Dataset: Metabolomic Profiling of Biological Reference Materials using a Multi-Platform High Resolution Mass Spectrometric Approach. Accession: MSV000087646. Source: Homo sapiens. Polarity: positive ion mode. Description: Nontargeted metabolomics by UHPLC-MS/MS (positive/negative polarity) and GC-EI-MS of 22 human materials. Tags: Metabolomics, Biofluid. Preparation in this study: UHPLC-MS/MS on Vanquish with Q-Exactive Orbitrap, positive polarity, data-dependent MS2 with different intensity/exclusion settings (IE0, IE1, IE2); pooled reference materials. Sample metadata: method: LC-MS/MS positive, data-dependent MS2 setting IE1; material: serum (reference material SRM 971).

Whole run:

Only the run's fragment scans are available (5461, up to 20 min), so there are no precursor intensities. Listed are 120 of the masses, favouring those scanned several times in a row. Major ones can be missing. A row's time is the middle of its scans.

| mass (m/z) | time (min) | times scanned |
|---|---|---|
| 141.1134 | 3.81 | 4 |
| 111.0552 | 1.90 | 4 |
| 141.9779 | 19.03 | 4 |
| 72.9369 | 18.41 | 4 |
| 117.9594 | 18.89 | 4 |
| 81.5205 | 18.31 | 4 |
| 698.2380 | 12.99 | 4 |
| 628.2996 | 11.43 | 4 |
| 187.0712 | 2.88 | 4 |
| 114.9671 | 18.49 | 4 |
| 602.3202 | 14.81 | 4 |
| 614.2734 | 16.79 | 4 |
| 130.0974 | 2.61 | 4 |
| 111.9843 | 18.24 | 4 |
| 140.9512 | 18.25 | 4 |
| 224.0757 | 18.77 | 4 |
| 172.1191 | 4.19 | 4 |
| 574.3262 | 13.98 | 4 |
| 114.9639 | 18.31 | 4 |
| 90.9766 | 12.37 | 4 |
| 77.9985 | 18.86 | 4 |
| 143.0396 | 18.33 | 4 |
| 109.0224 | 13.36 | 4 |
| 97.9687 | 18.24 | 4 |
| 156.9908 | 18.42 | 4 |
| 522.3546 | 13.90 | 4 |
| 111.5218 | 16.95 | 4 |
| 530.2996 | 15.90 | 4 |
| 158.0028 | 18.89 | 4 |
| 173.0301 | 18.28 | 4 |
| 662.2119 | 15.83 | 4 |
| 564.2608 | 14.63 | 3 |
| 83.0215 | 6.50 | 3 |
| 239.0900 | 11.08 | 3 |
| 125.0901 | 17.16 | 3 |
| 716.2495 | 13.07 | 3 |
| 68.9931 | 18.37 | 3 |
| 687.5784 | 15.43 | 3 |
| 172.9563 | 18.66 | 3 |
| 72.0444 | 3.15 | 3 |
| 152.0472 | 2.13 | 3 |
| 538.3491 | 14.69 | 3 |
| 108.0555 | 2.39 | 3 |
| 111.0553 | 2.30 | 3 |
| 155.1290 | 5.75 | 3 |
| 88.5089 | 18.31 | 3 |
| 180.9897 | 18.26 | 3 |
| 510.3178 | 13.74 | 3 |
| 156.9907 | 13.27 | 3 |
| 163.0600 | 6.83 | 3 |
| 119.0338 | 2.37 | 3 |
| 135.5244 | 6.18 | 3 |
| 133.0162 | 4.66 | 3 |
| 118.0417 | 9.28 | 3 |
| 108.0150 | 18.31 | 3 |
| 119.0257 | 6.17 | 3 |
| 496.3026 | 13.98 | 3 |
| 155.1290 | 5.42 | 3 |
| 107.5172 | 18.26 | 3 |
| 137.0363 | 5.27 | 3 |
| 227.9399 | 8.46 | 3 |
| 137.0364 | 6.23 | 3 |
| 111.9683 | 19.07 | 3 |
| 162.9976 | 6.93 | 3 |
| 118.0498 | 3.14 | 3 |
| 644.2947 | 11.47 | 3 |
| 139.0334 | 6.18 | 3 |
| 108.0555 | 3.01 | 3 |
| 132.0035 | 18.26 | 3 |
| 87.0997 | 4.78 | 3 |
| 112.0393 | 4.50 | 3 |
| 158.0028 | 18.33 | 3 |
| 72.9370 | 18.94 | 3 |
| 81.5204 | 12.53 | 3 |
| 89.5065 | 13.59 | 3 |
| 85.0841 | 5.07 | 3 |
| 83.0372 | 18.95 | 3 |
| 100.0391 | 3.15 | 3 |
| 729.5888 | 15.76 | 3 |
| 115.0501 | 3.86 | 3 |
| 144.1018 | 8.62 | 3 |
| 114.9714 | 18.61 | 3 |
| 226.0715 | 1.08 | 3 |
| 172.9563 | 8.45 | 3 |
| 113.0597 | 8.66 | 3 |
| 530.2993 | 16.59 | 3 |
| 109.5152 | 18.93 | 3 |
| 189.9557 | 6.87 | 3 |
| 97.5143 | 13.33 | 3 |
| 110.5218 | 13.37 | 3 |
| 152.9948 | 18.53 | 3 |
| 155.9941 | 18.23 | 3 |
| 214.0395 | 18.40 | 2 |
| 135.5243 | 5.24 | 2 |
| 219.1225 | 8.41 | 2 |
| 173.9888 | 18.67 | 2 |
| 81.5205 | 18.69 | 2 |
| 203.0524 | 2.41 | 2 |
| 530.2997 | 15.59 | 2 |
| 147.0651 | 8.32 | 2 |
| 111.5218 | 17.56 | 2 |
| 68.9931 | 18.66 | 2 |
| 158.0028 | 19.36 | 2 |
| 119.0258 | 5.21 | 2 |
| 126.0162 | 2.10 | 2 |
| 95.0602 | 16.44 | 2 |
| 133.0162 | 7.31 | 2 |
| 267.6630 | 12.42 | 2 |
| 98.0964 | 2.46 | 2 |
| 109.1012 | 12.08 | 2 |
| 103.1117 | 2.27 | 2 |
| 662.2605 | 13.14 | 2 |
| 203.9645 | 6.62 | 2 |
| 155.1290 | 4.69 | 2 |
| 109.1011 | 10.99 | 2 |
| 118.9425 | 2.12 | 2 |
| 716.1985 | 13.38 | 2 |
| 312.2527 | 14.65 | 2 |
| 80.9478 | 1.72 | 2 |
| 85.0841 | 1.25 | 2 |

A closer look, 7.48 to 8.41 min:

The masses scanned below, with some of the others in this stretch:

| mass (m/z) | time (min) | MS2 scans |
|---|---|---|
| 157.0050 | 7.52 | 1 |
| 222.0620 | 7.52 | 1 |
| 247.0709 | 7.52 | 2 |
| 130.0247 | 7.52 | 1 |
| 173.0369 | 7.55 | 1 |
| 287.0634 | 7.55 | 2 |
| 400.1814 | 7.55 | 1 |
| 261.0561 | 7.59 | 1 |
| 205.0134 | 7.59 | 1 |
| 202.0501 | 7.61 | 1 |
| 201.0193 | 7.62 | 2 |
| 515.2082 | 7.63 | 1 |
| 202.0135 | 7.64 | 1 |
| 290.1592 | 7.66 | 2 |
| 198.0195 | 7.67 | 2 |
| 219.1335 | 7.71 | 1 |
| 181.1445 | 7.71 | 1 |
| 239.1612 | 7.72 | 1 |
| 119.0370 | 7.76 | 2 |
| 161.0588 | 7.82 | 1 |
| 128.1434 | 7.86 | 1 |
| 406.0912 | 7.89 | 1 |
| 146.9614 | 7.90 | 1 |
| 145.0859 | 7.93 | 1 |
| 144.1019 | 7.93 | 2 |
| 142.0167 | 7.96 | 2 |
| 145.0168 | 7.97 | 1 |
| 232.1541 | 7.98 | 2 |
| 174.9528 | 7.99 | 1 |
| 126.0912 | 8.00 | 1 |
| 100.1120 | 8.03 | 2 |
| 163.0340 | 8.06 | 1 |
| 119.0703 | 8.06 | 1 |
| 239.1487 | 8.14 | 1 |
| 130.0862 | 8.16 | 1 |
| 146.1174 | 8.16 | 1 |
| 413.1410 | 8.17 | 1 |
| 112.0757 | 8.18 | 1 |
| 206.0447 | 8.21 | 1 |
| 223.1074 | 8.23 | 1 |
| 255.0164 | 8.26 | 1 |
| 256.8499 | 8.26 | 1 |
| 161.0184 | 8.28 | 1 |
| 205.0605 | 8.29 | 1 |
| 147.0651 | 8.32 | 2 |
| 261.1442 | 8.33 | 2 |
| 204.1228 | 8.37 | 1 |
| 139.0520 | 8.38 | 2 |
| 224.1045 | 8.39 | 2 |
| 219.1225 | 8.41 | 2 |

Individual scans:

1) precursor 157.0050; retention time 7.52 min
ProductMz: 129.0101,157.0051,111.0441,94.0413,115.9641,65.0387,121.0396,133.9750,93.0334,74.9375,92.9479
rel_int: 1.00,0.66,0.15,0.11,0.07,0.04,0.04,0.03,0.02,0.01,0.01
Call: Likely formula C7H5ClO2 ([M+H]+, ion C7H6ClO2+). Estimated probability 0.97.
Assigned peaks: 157.0051 precursor; 129.0101 C6H6ClO+ loss of CO; 94.0413 C6H6O+•; 65.0387 C5H5+ loss of C2HClO2

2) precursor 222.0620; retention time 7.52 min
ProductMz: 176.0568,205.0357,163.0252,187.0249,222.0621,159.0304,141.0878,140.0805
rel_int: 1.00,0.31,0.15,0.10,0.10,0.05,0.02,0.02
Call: Precursor loses NH3 to 205.0357, H2O + NH3 to 187.0249, CH2O2 to 176.0568. Formula candidates: C8H16NO2S2+ 0.13. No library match.

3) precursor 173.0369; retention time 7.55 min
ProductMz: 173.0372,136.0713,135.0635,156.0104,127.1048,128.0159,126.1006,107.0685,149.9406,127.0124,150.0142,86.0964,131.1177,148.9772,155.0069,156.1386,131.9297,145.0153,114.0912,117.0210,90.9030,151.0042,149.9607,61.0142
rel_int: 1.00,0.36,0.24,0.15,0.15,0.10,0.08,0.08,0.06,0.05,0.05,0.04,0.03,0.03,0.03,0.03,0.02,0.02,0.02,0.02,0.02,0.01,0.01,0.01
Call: Precursor loses NH3 to 156.0104, CH3NO to 128.0159. No confident formula. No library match.

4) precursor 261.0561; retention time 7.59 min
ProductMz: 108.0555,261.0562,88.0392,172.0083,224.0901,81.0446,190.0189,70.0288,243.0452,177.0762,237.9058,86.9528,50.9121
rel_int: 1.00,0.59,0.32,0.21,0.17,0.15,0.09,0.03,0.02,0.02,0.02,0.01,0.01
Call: Low-mass fragments fit 108.0555 C5H6N3+. No confident formula. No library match.

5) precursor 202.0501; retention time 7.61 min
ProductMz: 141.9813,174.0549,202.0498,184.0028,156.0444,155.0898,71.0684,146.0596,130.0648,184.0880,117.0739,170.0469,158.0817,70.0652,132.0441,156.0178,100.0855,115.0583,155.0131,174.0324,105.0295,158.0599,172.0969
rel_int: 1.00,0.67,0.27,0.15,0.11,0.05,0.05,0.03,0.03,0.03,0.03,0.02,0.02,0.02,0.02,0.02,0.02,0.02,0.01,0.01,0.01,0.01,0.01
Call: Tentative composition C11H8NO3+. This scan alone may not settle the call.

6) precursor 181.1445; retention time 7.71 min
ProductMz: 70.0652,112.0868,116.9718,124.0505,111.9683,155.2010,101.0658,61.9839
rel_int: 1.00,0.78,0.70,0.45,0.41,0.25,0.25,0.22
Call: Likely formula C9H16N4 ([M+H]+, ion C9H17N4+).

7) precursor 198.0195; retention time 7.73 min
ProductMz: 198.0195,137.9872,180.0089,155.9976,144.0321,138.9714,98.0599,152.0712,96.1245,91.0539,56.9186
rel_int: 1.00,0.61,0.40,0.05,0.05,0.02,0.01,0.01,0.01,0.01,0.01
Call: Composition C6H9NNaO3S+; not identified further. Another ion of the same compound would help confirm this.

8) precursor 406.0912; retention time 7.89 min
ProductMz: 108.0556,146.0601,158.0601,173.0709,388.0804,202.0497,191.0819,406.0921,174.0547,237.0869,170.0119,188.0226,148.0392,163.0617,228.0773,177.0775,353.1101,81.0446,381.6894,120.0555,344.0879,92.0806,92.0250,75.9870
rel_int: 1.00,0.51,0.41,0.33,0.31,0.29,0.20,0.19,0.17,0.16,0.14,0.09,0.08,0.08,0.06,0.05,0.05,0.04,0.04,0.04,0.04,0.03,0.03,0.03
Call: Precursor loses H2O to 388.0804. Formula candidates: C14H20N3O9S+ 0.66. The first would be C14H19N3O9S as [M+H]+. If C14H20N3O9S+: fragments: 388.0804 C14H18N3O8S+, 237.0869 C11H13N2O4+, 191.0819 C10H11N2O2+, 188.0226 C3H10NO6S+, 174.0547 C10H8NO2+, 173.0709 C10H9N2O+, 170.0119 C3H8NO5S+, 158.0601 C10H8NO+, 148.0392 C8H6NO2+, 146.0601 C9H8NO+, 108.0556 C5H6N3+, 81.0446 C4H5N2+. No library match.

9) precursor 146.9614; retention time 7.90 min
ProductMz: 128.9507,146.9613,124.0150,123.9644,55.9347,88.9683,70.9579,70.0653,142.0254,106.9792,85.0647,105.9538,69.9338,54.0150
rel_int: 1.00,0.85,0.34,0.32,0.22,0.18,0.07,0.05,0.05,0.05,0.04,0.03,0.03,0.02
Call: Precursor loses H2O to 128.9507. No confident formula. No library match.

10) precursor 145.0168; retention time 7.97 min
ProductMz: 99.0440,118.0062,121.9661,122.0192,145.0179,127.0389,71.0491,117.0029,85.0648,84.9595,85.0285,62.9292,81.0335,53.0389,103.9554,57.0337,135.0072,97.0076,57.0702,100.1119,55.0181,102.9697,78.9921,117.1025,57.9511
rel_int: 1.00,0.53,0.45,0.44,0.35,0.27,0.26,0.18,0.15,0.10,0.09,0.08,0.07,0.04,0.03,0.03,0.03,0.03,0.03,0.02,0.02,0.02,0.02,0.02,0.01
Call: Precursor loses HCN to 118.0062. Low-mass fragments fit 81.0335 C5H5O+. No confident formula. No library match.

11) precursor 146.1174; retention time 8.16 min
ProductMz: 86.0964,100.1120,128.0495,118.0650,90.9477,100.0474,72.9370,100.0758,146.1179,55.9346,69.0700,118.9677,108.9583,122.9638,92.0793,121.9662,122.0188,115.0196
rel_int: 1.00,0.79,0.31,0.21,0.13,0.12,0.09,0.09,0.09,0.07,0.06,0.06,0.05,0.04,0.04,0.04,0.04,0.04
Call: Composition C7H16NO2+; not identified further. Estimated probability 0.98. Likely class: Carboxylic acids and derivatives. This scan alone may not settle the call.
Assigned peaks: 146.1179 precursor; 100.1120 C6H14N+ loss of CH2O2; 100.0758 C5H10NO+ loss of C2H6O; 86.0964 C5H12N+ loss of C2H4O2; 69.0700 C5H9+ loss of C2H7NO2

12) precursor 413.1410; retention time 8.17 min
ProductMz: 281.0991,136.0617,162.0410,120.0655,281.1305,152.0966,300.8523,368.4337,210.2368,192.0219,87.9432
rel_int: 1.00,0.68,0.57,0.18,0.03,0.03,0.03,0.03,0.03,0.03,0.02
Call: [M+H]+ of C15H20N6O8, probably N6-Threonylcarbamoyladenosine, CC(O)C(NC(=O)Nc1ncnc2c1ncn2C1OC(CO)C(O)C1O)C(=O)O. Estimated probability 0.76. Likely class: Purine nucleosides.
Candidates for C15H20N6O8 [M+H]+, with the chance of each: N6-Threonylcarbamoyladenosine, CC(O)C(NC(=O)Nc1ncnc2c1ncn2C1OC(CO)C(O)C1O)C(=O)O, p=0.76; none of these, p=0.24
Assigned peaks: 281.0991 C10H13N6O4+ from *n1cnc2c(NC(=O)NC(C(=O)O)C(C)O)ncnc21; 162.0410 C6H4N5O+; 136.0617 C5H6N5+ protonated adenine; 120.0655 C4H10NO3+ from *NC(C(=O)O)C(C)O

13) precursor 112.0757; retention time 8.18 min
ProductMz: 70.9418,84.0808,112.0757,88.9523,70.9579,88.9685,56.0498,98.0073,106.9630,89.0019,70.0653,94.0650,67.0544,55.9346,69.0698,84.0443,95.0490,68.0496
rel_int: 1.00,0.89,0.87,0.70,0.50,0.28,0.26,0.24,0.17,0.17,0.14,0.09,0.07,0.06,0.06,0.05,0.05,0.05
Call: Composition C6H10NO+; not identified further. Much of the strong signal is not assigned to this ion.

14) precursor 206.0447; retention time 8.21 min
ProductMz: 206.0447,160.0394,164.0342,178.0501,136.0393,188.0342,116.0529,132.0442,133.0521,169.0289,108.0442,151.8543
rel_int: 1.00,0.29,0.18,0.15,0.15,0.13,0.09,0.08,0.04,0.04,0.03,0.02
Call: Likely formula C10H7NO4 ([M+H]+, ion C10H8NO4+). Estimated probability 0.96.
Assigned peaks: 206.0447 precursor; 188.0342 C10H6NO3+ loss of H2O; 178.0501 C9H8NO3+ loss of CO; 164.0342 C8H6NO3+ loss of C2H2O; 160.0394 C9H6NO2+ loss of CH2O2; 136.0393 C7H6NO2+ loss of C3H2O2; 133.0521 C8H7NO+•; 132.0442 C8H6NO+ loss of C2H2O3; 108.0442 C6H6NO+ loss of C4H2O3

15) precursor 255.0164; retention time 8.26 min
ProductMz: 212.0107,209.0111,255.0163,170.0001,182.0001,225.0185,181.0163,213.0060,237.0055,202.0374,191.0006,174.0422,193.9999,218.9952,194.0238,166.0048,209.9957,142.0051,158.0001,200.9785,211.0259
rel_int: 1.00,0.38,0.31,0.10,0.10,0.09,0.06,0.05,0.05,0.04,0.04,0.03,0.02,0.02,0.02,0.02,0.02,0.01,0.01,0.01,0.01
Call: Likely formula C10H7ClN2O4 ([M+H]+, ion C10H8ClN2O4+). Estimated probability 0.89.
Assigned peaks: 255.0163 precursor; 237.0055 C10H6ClN2O3+ loss of H2O; 213.0060 C8H6ClN2O3+ loss of C2H2O; 212.0107 C9H7ClNO3+ loss of HNCO; 209.0111 C9H6ClN2O2+ loss of CH2O2; 182.0001 C8H5ClNO2+ loss of C2H3NO2; 181.0163 C8H6ClN2O+ loss of C2H2O3; 170.0001 C7H5ClNO2+ loss of C3H3NO2

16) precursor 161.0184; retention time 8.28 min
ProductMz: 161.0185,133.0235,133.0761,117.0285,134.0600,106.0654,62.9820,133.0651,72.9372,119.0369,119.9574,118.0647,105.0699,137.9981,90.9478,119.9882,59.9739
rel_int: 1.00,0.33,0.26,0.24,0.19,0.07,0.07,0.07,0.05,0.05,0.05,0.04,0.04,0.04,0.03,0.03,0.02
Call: Precursor loses CO to 133.0235, CO2 to 117.0285. No confident formula. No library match.

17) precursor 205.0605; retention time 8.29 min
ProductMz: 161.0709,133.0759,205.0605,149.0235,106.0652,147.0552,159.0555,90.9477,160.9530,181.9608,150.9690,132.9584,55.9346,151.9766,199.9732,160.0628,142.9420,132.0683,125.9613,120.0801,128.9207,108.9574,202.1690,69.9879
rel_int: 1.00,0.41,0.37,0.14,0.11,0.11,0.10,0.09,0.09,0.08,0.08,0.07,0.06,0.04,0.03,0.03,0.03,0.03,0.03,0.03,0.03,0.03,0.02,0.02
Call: Composition C10H9N2O3+; not identified further. Estimated probability 1.00.
Candidates for C10H8N2O3 [M+H]+, with the chance of each: 2-(2-oxoquinoxalin-1-yl)acetic acid, O=C(O)Cn1c(=O)cnc2ccccc21, p=0.45; 3a,5-dihydro-3H-[1,3]oxazolo[3,4-a]quinoxaline-1,4-dione, O=C1Nc2ccccc2N2C(=O)OCC12, p=0.08; none of these, p=0.47
Assigned peaks: 205.0605 precursor; 161.0709 C9H9N2O+ loss of CO2; 159.0555 C9H7N2O+ loss of CH2O2; 149.0235 C8H5O3+ loss of C2H4N2; 147.0552 C8H7N2O+ loss of C2H2O2; 133.0759 C8H9N2+ loss of C2O3; 106.0652 C7H8N+ loss of C3HNO3

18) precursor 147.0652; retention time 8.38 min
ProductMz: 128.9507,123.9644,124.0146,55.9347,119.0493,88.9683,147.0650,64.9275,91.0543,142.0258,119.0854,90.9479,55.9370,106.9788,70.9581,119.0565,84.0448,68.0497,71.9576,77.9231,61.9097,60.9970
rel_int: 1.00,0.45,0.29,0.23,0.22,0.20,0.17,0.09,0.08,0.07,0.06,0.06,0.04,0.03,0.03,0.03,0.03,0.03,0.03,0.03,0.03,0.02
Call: Tentative composition C6H11O4+. Much of the strong signal is not assigned to this ion.

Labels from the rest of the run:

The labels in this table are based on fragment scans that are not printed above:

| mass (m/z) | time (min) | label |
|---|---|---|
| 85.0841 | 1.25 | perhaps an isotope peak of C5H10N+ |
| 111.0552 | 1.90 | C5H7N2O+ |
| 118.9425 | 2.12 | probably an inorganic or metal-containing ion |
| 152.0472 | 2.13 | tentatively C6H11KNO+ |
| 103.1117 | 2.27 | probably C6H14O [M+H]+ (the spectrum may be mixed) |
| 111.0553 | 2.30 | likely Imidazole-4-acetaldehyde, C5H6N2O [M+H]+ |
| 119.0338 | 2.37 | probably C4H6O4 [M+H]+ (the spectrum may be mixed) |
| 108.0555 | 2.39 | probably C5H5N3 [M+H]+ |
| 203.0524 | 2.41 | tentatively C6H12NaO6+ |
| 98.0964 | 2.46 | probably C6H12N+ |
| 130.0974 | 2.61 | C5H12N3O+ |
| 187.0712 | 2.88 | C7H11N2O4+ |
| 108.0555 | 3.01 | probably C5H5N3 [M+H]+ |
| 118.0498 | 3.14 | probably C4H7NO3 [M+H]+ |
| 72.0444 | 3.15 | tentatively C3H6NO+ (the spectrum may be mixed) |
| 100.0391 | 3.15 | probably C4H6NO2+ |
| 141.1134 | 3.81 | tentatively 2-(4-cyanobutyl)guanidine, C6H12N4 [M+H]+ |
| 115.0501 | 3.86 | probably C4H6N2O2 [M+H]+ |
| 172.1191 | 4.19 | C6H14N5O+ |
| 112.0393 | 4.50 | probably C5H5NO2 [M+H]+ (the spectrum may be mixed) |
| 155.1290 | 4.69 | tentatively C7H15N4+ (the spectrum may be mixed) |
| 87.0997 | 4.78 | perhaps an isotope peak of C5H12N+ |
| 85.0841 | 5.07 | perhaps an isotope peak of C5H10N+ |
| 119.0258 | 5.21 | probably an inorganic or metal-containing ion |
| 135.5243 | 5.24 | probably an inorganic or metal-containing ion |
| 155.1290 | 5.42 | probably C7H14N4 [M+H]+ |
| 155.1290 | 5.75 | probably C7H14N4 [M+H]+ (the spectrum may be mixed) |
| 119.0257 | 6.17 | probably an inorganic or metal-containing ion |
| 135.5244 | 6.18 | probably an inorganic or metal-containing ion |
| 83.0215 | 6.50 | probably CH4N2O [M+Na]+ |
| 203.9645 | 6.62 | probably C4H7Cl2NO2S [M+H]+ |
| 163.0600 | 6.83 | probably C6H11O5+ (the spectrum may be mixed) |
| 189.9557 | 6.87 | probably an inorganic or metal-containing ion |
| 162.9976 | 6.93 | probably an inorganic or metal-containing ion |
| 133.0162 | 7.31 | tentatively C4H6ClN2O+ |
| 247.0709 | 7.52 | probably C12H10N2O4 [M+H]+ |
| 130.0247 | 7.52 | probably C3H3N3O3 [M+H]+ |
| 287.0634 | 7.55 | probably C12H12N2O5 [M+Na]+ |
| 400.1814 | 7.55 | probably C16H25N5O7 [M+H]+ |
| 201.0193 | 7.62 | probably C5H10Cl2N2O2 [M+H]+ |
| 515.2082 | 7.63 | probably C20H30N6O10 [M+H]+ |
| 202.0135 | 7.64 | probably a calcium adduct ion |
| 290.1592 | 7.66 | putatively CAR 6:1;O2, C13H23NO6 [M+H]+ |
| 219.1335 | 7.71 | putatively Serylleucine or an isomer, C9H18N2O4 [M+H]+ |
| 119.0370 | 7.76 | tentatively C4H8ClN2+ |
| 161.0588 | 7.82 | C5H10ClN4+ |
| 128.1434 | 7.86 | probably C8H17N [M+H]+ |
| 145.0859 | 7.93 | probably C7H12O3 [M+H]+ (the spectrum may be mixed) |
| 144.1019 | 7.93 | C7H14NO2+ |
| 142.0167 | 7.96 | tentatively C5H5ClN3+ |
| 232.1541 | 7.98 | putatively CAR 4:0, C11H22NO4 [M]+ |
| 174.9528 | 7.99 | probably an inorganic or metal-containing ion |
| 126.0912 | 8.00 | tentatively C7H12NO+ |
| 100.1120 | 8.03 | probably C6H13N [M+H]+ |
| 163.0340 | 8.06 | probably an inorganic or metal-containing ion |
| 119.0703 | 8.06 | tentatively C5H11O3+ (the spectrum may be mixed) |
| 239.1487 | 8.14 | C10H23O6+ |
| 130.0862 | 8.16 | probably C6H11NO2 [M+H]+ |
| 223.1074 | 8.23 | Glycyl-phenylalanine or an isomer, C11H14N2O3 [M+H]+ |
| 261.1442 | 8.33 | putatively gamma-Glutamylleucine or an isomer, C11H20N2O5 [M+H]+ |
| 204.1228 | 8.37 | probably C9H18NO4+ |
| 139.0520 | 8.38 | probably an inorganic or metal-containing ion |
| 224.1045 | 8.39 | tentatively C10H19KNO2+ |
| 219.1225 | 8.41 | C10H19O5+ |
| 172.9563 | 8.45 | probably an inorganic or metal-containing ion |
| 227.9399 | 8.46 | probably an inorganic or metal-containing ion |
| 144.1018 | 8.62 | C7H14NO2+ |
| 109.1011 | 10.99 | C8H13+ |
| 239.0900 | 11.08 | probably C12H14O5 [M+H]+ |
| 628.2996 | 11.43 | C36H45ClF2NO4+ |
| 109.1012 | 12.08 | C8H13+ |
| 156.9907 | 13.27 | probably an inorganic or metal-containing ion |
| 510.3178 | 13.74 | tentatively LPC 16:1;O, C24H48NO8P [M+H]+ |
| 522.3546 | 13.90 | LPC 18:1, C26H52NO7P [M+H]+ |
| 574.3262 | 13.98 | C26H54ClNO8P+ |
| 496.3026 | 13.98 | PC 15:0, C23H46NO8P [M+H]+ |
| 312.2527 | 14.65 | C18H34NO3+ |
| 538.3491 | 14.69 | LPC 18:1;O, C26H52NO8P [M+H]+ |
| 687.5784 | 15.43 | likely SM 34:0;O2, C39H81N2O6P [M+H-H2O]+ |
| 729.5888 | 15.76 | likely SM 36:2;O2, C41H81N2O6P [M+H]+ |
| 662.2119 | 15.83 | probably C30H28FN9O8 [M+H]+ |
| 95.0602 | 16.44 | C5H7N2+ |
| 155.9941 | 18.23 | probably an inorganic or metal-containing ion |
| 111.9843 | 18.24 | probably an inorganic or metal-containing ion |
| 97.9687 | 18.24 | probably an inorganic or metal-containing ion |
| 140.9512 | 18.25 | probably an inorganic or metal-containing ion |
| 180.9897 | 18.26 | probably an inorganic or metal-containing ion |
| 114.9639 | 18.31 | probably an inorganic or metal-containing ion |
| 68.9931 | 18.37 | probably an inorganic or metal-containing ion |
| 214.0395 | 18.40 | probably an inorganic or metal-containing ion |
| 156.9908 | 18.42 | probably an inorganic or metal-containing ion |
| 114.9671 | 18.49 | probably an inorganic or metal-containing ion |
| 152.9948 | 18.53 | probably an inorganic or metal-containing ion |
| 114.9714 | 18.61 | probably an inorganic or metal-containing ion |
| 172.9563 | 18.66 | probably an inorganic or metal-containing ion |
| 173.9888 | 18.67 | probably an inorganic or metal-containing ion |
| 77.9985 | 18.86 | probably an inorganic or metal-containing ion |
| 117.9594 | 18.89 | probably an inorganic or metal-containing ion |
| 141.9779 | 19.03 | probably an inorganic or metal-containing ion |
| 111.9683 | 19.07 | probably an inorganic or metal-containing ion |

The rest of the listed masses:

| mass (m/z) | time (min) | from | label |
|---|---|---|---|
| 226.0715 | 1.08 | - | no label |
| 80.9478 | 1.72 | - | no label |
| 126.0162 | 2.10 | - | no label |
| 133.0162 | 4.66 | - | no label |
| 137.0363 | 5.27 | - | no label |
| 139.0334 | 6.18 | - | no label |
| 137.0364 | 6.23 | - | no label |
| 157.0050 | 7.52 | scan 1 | probably C7H5ClO2 [M+H]+ |
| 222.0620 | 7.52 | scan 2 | no label |
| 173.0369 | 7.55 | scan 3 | no label |
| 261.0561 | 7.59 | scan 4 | no label |
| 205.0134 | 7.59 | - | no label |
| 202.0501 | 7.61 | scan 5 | tentatively C11H8NO3+ |
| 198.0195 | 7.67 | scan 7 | probably C6H9NNaO3S+ |
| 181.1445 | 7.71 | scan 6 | probably C9H16N4 [M+H]+ |
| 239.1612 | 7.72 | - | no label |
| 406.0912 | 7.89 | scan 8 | no label |
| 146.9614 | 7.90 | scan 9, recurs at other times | no label (perhaps background, or a peak's tail) |
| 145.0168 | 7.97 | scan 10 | no label |
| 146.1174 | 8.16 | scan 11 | probably C7H16NO2+ |
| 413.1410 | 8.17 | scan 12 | likely N6-Threonylcarbamoyladenosine, C15H20N6O8 [M+H]+ |
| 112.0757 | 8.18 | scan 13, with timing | probably [M+H-H2O]+ of the molecule that gives 130.0862 (C6H11NO2) |
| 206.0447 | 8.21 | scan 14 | probably C10H7NO4 [M+H]+ |
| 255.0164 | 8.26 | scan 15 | probably C10H7ClN2O4 [M+H]+ |
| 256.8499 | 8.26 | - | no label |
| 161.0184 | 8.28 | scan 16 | no label |
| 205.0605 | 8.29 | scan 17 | C10H9N2O3+ |
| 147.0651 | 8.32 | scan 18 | tentatively C6H11O4+ (the spectrum may be mixed) |
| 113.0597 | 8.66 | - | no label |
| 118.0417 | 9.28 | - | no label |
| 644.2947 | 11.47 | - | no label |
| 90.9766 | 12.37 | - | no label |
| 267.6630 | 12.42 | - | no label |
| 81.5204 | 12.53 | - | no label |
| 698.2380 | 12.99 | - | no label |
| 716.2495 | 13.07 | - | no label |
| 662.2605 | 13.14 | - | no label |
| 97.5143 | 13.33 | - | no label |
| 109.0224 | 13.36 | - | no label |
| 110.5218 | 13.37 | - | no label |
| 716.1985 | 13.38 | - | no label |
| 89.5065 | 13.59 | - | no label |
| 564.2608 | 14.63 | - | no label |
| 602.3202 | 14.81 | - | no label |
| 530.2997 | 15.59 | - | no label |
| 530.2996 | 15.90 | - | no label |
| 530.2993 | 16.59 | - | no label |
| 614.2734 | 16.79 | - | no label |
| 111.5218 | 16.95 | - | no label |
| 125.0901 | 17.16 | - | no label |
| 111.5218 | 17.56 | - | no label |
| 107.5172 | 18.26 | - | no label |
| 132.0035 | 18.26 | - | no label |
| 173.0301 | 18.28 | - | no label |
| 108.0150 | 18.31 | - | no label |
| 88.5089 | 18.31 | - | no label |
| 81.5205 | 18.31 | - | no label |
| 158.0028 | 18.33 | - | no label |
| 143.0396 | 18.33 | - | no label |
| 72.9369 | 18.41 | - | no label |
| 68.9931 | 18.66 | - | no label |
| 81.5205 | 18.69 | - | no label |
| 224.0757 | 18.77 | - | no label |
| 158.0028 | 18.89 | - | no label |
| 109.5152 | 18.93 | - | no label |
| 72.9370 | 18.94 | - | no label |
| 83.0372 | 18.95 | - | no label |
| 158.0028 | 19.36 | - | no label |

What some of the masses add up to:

- At 8.16 min, 2 masses probably come from one molecule, C6H11NO2: 130.0862 [M+H]+ and 112.0757 [M+H-H2O]+.